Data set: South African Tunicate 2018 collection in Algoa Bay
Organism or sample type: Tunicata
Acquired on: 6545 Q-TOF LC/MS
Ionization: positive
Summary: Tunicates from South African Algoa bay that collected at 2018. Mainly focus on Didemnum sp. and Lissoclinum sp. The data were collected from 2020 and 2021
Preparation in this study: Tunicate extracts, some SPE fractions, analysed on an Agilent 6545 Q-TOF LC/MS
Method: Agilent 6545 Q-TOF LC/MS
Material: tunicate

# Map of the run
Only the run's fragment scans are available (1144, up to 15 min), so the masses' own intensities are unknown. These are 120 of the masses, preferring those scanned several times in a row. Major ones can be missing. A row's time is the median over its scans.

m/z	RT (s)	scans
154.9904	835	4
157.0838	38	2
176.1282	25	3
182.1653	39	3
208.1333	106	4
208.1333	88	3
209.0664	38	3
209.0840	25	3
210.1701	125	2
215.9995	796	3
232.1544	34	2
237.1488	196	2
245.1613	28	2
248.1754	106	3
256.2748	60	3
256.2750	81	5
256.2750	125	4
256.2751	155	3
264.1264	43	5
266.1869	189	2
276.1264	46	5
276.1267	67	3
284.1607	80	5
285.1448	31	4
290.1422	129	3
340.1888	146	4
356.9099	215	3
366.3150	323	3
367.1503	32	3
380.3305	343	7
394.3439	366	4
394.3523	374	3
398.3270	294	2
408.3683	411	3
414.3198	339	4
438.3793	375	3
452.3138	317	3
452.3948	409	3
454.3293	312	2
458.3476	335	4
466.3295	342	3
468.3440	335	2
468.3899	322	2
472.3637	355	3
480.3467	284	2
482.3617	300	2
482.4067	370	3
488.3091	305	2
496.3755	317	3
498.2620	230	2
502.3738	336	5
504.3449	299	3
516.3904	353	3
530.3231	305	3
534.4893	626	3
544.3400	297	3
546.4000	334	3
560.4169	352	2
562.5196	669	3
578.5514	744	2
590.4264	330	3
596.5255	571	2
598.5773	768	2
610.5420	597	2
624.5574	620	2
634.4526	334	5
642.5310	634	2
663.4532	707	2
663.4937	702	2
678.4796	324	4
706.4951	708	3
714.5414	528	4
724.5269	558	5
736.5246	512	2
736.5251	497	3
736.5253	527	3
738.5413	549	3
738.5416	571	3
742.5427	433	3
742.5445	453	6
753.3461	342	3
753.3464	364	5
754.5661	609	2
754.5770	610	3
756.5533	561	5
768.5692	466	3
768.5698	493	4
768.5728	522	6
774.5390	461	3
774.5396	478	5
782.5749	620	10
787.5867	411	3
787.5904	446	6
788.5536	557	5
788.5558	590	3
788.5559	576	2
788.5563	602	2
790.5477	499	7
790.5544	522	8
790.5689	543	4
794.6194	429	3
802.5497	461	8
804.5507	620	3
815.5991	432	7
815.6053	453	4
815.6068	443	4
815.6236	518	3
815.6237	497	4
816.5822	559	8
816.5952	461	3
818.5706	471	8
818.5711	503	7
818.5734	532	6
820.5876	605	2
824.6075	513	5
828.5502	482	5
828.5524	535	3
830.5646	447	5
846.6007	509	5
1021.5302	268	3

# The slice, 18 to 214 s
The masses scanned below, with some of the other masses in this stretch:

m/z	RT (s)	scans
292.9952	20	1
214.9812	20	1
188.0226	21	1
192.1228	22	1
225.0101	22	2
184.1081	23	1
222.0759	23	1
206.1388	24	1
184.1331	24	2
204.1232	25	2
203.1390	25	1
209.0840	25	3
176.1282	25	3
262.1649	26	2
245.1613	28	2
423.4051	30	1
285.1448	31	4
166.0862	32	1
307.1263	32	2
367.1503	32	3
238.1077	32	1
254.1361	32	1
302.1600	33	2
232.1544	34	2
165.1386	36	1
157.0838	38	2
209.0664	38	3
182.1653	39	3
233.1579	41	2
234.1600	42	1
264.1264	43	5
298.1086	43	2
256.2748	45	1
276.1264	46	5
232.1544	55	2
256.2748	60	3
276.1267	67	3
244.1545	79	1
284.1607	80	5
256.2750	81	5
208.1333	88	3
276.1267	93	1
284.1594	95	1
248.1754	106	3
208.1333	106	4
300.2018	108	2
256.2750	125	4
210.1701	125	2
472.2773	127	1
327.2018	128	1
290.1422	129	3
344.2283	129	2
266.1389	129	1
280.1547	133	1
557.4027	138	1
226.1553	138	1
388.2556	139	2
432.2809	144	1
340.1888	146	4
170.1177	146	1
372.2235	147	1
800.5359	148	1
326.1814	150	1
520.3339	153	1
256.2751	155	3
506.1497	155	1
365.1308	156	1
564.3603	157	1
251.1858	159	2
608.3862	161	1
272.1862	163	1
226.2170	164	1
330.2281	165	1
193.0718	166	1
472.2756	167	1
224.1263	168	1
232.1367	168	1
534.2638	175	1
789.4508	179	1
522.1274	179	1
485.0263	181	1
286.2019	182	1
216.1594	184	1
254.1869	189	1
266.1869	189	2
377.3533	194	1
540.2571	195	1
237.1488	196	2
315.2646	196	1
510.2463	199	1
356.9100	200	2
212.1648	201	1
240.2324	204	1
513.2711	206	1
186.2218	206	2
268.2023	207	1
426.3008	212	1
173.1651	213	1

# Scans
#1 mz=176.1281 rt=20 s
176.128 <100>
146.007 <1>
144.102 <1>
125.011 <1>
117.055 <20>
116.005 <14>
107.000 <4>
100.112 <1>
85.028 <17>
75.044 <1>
Peaks explained: 144.102 C7H14NO2+, 117.055 C5H9O3+, 100.112 C6H14N+, 85.028 C4H5O2+. The ion is C8H18NO3+. Confidence 0.92.
Possible structures for C8H18NO3 [M]+ (probability): 0.13 [(2R)-2-hydroxy-4-methoxy-4-oxobutyl]-trimethylazanium, COC(=O)CC(O)C[N+](C)(C)C; 0.87 not listed

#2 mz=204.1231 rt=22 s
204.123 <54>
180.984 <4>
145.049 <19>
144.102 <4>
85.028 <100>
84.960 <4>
The ion is C9H18NO4+. Confidence 1.00.

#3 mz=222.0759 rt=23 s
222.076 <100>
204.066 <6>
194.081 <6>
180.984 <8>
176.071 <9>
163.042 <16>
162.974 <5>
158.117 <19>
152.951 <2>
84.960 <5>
Mass differences fit H2O to 204.066, CO to 194.081, CH2O2 to 176.071. Peaks explained: 204.066 C11H10NO3+, 176.071 C10H10NO2+. Tentative composition C11H12NO4+.

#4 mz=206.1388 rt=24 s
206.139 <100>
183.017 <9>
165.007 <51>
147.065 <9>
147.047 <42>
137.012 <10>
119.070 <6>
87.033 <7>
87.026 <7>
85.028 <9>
Mass differences fit C3H9N to 147.065. Tentative composition C9H20NO4+. This spectrum alone may not be enough to confirm it.

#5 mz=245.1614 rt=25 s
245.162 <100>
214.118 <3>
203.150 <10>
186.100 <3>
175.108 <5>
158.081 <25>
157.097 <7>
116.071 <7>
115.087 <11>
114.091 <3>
Ion C10H21N4O3+, likely [M+H]+ of C10H20N4O3; structure open. Confidence 0.98.
Possible structures for C10H20N4O3 [M+H]+ (probability): 0.11 CC(=O)NC(CCCNC(=N)N(C)C)C(=O)O (in silico); 0.07 CCNC(N)=NCCCC(NC(C)=O)C(=O)O; 0.04 CN=C(NC)NCCCC(NC(C)=O)C(=O)O (in silico); 0.78 not listed

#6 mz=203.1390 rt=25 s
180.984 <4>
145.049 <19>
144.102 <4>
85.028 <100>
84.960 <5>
Tentative composition C9H19N2O3+. Another ion of the same compound would help confirm this. Confidence 0.84.

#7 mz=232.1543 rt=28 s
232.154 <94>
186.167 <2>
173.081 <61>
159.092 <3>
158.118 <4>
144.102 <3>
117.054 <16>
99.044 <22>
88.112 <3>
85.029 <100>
[M+H]+ of CAR 4:0, C11H21NO4 (rule-based lipid annotation).

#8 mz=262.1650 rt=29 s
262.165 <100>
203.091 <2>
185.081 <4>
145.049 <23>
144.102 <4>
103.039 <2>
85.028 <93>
Fragments: 185.081 C9H13O4+, 145.049 C6H9O4+, 85.028 C4H5O2+. Level 3: CAR 5:0;O | C12H23NO5 | [M+H]+.

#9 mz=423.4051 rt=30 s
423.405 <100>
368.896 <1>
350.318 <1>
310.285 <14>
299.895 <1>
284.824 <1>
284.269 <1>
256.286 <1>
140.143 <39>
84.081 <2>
Ion C25H51N4O+, likely [M+H]+ of C25H50N4O; structure open. Confidence 0.98.
Possible structures for C25H50N4O [M+H]+ (probability): 0.06 CC1(C)CC(NCCCCCCN(C=O)C2CC(C)(C)NC(C)(C)C2)CC(C)(C)N1; 0.05 2,7-bis[(2,2,6,6-tetramethylpiperidin-4-yl)amino]heptanal, CC1(C)CC(NCCCCCC(C=O)NC2CC(C)(C)NC(C)(C)C2)CC(C)(C)N1; 0.89 not listed

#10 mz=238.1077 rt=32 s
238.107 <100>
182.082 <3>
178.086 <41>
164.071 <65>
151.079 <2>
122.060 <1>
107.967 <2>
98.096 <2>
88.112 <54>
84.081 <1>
Mass differences fit C2H4O2 to 178.086. Assigned product ions: 182.082 C9H12NO3+, 178.086 C10H12NO2+, 164.071 C9H10NO2+. Tentative composition C12H16NO4+. Confidence 0.73.

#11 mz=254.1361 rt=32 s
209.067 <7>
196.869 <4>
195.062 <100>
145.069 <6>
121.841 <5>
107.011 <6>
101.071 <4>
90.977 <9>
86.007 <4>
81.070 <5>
Comes out with scan 7, and together they fit one molecule, C11H21NO4, as [M+H]+ there and [M+Na]+ here. Mass differences fit C3H9N to 195.062. Tentatively the lipid CAR 4:0 (C11H21NO4, [M+Na]+). Another ion of the same compound would help confirm this. Confidence 0.53.

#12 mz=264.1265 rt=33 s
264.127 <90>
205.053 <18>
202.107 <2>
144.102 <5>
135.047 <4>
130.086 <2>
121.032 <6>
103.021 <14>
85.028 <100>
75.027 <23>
Mass differences fit C3H9N to 205.053. Peaks explained: 205.053 C8H13O4S+, 85.028 C4H5O2+, 75.027 C3H7S+. The ion is C11H22NO4S+. Confidence 0.97.

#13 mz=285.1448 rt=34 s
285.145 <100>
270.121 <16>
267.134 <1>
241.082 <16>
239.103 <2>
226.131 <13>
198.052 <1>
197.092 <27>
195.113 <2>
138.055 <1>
Palythene, C13H20N2O5, [M+H]+, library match (level 2). SMILES CC=CNC1=C(OC)C(=NCC(=O)O)CC(O)(CO)C1 Could also be CCC=NC1=C(OC)C(=NCC(=O)O)CC(O)(CO)C1.

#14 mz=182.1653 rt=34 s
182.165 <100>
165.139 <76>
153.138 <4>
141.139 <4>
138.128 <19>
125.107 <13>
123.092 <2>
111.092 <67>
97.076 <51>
Ion C10H20N3+, likely [M+H]+ of C10H19N3; structure open. Confidence 0.81.

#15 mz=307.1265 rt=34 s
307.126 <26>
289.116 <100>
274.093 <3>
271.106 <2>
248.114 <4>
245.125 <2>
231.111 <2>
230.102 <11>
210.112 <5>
Appears at about the same time as scan 13, and the two masses fit one molecule, C13H20N2O5, as [M+H]+ there and [M+Na]+ here. That would make the ion C13H20N2NaO5+.
Possible structures for C13H20N2O5 [M+Na]+ (probability): 0.19 Palythene, CC=CNC1=C(OC)C(=NCC(=O)O)CC(O)(CO)C1; 0.05 COC1=C(NCC(=O)O)CCCCCC1=NCC(=O)O; 0.76 not listed

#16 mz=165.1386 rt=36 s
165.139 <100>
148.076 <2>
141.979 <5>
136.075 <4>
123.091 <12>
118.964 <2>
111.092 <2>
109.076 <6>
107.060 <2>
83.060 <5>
Elutes with scan 14, and together they fit one molecule, C10H19N3, as [M+H]+ there and [M+H-NH3]+ here. The ion is then C10H17N2+.
Possible structures for C10H16N2 [M+H]+ (probability): 0.10 2-Butyl-3,5-dimethylpyrazine, CCCCc1ncc(C)nc1C; 0.07 3-Butyl-2,5-dimethylpyrazine, CCCCc1nc(C)cnc1C; 0.83 not listed

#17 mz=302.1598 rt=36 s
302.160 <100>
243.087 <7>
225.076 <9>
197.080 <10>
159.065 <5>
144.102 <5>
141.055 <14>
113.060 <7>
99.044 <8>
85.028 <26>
Level 3: CAR 7:2;O2 | C14H23NO6 | [M+H]+.

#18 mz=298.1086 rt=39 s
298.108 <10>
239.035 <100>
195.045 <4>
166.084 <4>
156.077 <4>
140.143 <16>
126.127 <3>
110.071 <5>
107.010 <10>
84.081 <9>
Mass differences fit C3H9N to 239.035. Tentative composition C12H21NNaO4S+. Confidence 0.64.

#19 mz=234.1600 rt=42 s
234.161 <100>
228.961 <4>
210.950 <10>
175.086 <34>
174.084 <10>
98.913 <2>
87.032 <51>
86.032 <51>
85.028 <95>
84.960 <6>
Mass differences fit C3H9N to 175.086. Formula: undetermined. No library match.

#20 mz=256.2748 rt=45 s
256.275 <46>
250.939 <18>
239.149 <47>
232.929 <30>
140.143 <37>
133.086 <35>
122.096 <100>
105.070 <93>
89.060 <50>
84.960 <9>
Assigned ions: 140.143 C9H18N+, 122.096 C8H12N+, 105.070 C8H9+. Ion C15H34N3+, likely [M+H]+ of C15H33N3; structure open. Confidence 0.82.

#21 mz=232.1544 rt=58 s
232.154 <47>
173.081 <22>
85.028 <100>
Fragments: 173.081 C8H13O4+, 85.028 C4H5O2+. Level 3: CAR 4:0 | C11H21NO4 | [M+H]+. Branching and the place of the chain on the backbone are not determined.

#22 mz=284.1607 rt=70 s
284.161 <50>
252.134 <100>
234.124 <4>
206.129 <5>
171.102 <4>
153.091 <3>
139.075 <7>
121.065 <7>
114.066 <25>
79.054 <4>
Mass differences fit CH4O to 252.134. Fragment formulas: 252.134 C12H18N3O3+, 121.065 C8H9O+, 114.066 C4H8N3O+. Ion C13H22N3O4+, likely [M+H]+ of C13H21N3O4; structure open. Confidence 0.86.

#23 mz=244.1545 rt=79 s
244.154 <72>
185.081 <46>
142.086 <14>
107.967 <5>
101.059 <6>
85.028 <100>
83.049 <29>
Assigned product ions: 185.081 C9H13O4+, 85.028 C4H5O2+. The ion is C12H22NO4+. Confidence 1.00. Likely class: Fatty Acyls.

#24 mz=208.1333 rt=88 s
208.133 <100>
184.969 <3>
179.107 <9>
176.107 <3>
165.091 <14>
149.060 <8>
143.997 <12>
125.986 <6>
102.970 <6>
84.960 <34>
Mass differences fit C3H9N to 149.060. The ion is C12H18NO2+.

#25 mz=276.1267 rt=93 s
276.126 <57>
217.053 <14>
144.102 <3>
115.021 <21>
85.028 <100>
Mass differences fit C3H9N to 217.053. Fragments: 217.053 C9H13O4S+, 115.021 C5H7OS+, 85.028 C4H5O2+. Tentative composition C12H22NO4S+. Confidence 0.88.

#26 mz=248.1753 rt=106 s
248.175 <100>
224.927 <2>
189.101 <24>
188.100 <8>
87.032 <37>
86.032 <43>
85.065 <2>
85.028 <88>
Mass differences fit C3H9N to 189.101. Formula: undetermined. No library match.

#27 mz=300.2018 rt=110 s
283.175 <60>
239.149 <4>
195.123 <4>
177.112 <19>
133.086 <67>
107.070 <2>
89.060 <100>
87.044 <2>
Fragments: 133.086 C6H13O3+, 89.060 C4H9O2+. C12H26O7, seen as [M+NH4]+; assigned to Hexaethylene glycol, OCCOCCOCCOCCOCCOCCO. Confidence 0.95.
Possible structures for C12H26O7 [M+NH4]+ (probability): 0.95 Hexaethylene glycol, OCCOCCOCCOCCOCCOCCO; 0.05 not listed

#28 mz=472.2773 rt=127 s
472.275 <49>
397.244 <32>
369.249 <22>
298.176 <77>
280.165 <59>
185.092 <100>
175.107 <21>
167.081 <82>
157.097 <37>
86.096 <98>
Ion C21H38N5O7+, likely [M+H]+ of C21H37N5O7; structure open. Confidence 0.94. Likely class: Polypeptides.
Possible structures for C21H37N5O7 [M+H]+ (probability): 0.10 CCC(C)C(NC(=O)C(CO)NC(=O)C1CCCN1)C(=O)NC(C(=O)NCC(=O)O)C(C)C (in silico); 0.03 CC(C)CC(NC(=O)C(CO)NC(=O)C1CCCN1)C(=O)NC(C(=O)NCC(=O)O)C(C)C (in silico); 0.87 not listed

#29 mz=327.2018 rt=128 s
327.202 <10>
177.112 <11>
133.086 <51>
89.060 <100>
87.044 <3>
C14H30O8, seen as [M+H]+; assigned to heptaethylene glycol, OCCOCCOCCOCCOCCOCCOCCO. Confidence 0.98. Likely class: Organooxygen compounds.
Possible structures for C14H30O8 [M+H]+ (probability): 0.98 heptaethylene glycol, OCCOCCOCCOCCOCCOCCOCCO; 0.02 not listed

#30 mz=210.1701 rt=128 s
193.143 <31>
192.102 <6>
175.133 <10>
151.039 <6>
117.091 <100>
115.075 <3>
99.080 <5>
Fragment formulas: 193.143 C9H21O4+, 175.133 C9H19O3+, 117.091 C6H13O2+, 99.080 C6H11O+. Ion C9H24NO4+, likely [M+NH4]+ of C9H20O4; structure open. Confidence 0.98.
Possible structures for C9H20O4 [M+NH4]+ (probability): 0.12 1-[2-(2-hydroxypropoxy)propoxy]propan-2-ol, CC(O)COCC(C)OCC(C)O; 0.08 3-[3-(3-hydroxypropoxy)propoxy]propan-1-ol, OCCCOCCCOCCCO; 0.80 not listed

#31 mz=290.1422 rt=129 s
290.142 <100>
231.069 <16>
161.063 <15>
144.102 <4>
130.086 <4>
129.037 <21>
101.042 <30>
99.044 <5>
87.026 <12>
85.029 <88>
The ion is C13H24NO4S+. Confidence 1.00.

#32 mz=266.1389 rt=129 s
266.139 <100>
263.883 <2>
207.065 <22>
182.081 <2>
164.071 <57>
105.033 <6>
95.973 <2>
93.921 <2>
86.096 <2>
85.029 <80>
Assigned ions: 207.065 C11H11O4+, 164.071 C9H10NO2+, 105.033 C7H5O+, 85.029 C4H5O2+. The ion is C14H20NO4+. Confidence 1.00.

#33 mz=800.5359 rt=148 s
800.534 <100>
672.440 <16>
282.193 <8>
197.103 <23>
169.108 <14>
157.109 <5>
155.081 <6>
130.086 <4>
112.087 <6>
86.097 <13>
By mass alone: 86.097 C5H12N+. Commonly read as 86.097 (leucine or isoleucine immonium), though other structures fit. Formula: undetermined. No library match.

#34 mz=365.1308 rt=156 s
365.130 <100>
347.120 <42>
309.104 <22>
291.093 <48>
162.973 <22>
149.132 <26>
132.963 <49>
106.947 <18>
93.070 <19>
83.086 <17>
Mass differences fit H2O to 347.120. By mass alone: 149.132 C11H17+, 93.070 C7H9+, 83.086 C6H11+. Formula: undetermined. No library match.

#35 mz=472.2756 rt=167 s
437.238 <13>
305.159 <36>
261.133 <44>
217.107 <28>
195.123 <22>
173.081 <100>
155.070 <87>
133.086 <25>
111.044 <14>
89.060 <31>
Mass differences fit H2O + NH3 to 437.238. Assigned ions: 217.107 C10H17O5+, 173.081 C8H13O4+, 155.070 C8H11O3+, 89.060 C4H9O2+. Tentatively O=C(O)CCCCC(=O)OCCOCCOCCOCCOCCOCCOCCO or a related isomer (C20H38O11, [M+NH4]+). Confidence 0.51.
Possible structures for C20H38O11 [M+NH4]+ (probability): 0.42 O=C(O)CCCCC(=O)OCCOCCOCCOCCOCCOCCOCCO; 0.58 not listed

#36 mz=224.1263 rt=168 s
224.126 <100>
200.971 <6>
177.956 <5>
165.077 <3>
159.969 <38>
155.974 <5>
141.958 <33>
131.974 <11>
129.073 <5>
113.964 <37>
Likely inorganic or metal-containing ion. Confidence 0.80.

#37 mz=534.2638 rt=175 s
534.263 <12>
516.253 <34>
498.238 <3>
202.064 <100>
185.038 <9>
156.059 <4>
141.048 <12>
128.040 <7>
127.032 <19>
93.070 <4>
Mass differences fit H2O to 516.253. Tentative formulas, best first: C27H40N3O6S+, score 0.36. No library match.

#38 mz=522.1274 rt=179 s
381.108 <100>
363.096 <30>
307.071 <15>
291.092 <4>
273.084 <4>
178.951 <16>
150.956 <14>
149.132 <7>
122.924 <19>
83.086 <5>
Mass differences fit C2H8NO4P to 381.108. By mass alone: 149.132 C11H17+. Formula: undetermined. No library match.

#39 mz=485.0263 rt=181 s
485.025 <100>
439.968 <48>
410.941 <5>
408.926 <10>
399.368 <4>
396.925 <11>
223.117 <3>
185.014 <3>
Mass differences fit C2H7N to 439.968. Fragments: 439.968 C17H10BrF3N3OS+, 410.941 C16H7BrF3N2OS+, 396.925 C15H5BrF3N2OS+. Tentative composition C19H17BrF3N4OS+. Confidence 0.51.
Possible structures for C19H16BrF3N4OS [M+H]+ (probability): 0.17 CCNC(=O)CSc1nnc(-c2ccccc2Br)n1-c1cccc(C(F)(F)F)c1; 0.83 not listed

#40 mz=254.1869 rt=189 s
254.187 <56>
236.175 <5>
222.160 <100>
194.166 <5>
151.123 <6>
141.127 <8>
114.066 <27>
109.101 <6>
Mass differences fit CH4O to 222.160. Ion C13H24N3O2+, likely [M+H]+ of C13H23N3O2; structure open. Confidence 0.77.

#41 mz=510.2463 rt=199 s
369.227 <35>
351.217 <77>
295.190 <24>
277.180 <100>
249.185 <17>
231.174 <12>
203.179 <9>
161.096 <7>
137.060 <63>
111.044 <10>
Mass differences fit C2H8NO4P to 369.227. By mass alone: 111.044 C6H7O2+. Tentative formulas, best first: C22H41NO10P+, score 0.26. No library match.

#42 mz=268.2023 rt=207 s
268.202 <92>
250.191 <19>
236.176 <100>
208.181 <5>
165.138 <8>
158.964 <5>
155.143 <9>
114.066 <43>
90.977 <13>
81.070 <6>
Mass differences fit H2O to 250.191, CH4O to 236.176. Assigned product ions: 250.191 C14H24N3O+, 236.176 C13H22N3O+, 165.138 C10H17N2+, 155.143 C10H19O+, 114.066 C4H8N3O+, 81.070 C6H9+. Ion C14H26N3O2+, likely [M+H]+ of C14H25N3O2; structure open. Confidence 0.79.

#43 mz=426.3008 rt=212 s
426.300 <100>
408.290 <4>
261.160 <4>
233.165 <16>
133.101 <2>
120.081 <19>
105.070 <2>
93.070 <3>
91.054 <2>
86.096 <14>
Mass differences fit H2O to 408.290. Likely Jervine, CC1=C2C(=O)C3C(CC=C4CC(O)CCC43C)C2CCC12OC1CC(C)CNC1C2C (C27H39NO3, [M+H]+). Confidence 0.75.
Possible structures for C27H39NO3 [M+H]+ (probability): 0.75 Jervine, CC1=C2C(=O)C3C(CC=C4CC(O)CCC43C)C2CCC12OC1CC(C)CNC1C2C; 0.25 not listed

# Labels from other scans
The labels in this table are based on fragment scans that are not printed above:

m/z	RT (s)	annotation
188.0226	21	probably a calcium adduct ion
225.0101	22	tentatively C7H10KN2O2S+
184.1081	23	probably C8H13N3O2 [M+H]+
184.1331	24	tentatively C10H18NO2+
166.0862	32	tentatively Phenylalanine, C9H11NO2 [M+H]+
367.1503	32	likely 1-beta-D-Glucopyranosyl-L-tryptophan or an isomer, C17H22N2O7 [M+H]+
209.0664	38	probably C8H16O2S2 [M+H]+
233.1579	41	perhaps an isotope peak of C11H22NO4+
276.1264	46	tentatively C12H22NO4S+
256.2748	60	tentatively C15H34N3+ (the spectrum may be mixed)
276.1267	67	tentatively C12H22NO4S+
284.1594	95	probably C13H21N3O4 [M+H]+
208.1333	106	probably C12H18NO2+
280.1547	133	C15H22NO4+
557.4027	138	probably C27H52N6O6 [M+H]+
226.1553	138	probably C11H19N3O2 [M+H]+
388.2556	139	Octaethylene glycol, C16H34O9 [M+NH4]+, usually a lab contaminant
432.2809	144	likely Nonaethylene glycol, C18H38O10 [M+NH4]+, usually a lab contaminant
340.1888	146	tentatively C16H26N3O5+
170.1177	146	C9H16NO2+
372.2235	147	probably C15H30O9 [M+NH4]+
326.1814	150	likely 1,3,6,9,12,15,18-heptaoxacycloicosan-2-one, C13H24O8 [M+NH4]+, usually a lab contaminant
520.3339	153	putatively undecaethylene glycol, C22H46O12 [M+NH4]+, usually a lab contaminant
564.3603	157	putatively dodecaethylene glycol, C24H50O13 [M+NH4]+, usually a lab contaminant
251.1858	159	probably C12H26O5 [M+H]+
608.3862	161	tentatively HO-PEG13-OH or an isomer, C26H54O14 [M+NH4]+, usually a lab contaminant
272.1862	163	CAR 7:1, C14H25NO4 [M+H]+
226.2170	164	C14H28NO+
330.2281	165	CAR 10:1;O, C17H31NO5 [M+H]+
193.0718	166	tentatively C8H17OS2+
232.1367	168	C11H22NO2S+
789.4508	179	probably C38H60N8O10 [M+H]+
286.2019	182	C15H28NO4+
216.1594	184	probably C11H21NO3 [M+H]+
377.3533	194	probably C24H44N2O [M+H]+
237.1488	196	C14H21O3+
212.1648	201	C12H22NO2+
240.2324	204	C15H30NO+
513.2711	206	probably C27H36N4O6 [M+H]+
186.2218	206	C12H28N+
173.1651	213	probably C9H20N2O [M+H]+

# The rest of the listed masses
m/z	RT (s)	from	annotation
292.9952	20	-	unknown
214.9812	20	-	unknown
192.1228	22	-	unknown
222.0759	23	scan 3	tentatively C11H12NO4+
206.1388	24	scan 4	tentatively C9H20NO4+
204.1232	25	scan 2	C9H18NO4+
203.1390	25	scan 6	tentatively C9H19N2O3+
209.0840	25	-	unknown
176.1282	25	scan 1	C8H18NO3+
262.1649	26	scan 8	CAR 5:0;O, C12H23NO5 [M+H]+
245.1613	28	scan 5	probably C10H20N4O3 [M+H]+
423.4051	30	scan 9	probably C25H50N4O [M+H]+
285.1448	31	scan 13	putatively Palythene or an isomer, C13H20N2O5 [M+H]+
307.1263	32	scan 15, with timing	probably [M+Na]+ of the molecule that gives 285.1448 (putatively Palythene or an isomer)
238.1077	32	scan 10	tentatively C12H16NO4+
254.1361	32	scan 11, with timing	probably [M+Na]+ of the molecule that gives 232.1544 (CAR 4:0)
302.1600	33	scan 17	CAR 7:2;O2, C14H23NO6 [M+H]+
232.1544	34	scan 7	CAR 4:0, C11H21NO4 [M+H]+
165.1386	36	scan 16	probably C10H16N2 [M+H]+
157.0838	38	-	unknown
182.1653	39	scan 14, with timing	probably [M+NH4]+ of the molecule that gives 165.1386 (C10H16N2)
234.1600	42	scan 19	unknown
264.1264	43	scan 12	C11H22NO4S+
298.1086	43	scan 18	tentatively C12H21NNaO4S+
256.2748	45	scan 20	probably C15H33N3 [M+H]+
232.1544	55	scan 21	CAR 4:0, C11H21NO4 [M+H]+
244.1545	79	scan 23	C12H22NO4+
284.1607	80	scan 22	probably C13H21N3O4 [M+H]+
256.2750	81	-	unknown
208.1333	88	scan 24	probably C12H18NO2+
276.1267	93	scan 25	tentatively C12H22NO4S+
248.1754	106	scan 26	unknown
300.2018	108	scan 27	Hexaethylene glycol, C12H26O7 [M+NH4]+, usually a lab contaminant
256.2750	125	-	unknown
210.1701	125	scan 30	probably C9H20O4 [M+NH4]+
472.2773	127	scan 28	probably C21H37N5O7 [M+H]+
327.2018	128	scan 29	heptaethylene glycol, C14H30O8 [M+H]+, usually a lab contaminant
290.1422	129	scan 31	C13H24NO4S+
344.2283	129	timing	probably [M+NH4]+ of the molecule that gives 327.2018 (heptaethylene glycol), usually a lab contaminant
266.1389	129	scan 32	C14H20NO4+
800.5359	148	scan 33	unknown
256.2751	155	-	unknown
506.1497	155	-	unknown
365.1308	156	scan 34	unknown
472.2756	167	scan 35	tentatively O=C(O)CCCCC(=O)OCCOCCOCCOCCOCCOCCOCCO or an isomer, C20H38O11 [M+NH4]+, usually a lab contaminant
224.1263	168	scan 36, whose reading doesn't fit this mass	unknown
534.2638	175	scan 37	unknown
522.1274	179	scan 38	unknown
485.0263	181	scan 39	tentatively C19H17BrF3N4OS+
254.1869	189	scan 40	probably C13H23N3O2 [M+H]+
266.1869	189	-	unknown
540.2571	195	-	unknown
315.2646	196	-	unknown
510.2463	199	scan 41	unknown
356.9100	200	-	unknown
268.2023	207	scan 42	probably C14H25N3O2 [M+H]+
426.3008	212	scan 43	likely Jervine, C27H39NO3 [M+H]+

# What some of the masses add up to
- At 31 s, 2 masses probably come from one molecule, putatively Palythene or an isomer (C13H20N2O5): 285.1448 [M+H]+ and 307.1263 [M+Na]+.
- At 34 s, 2 masses probably come from one molecule, CAR 4:0 (C11H21NO4): 232.1544 [M+H]+ and 254.1361 [M+Na]+.
- At 36 s, 2 masses probably come from one molecule, C10H16N2: 165.1386 [M+H]+ and 182.1653 [M+NH4]+.
- At 128 s, 2 masses probably come from one molecule, heptaethylene glycol (C14H30O8), usually a lab contaminant: 327.2018 [M+H]+ and 344.2283 [M+NH4]+.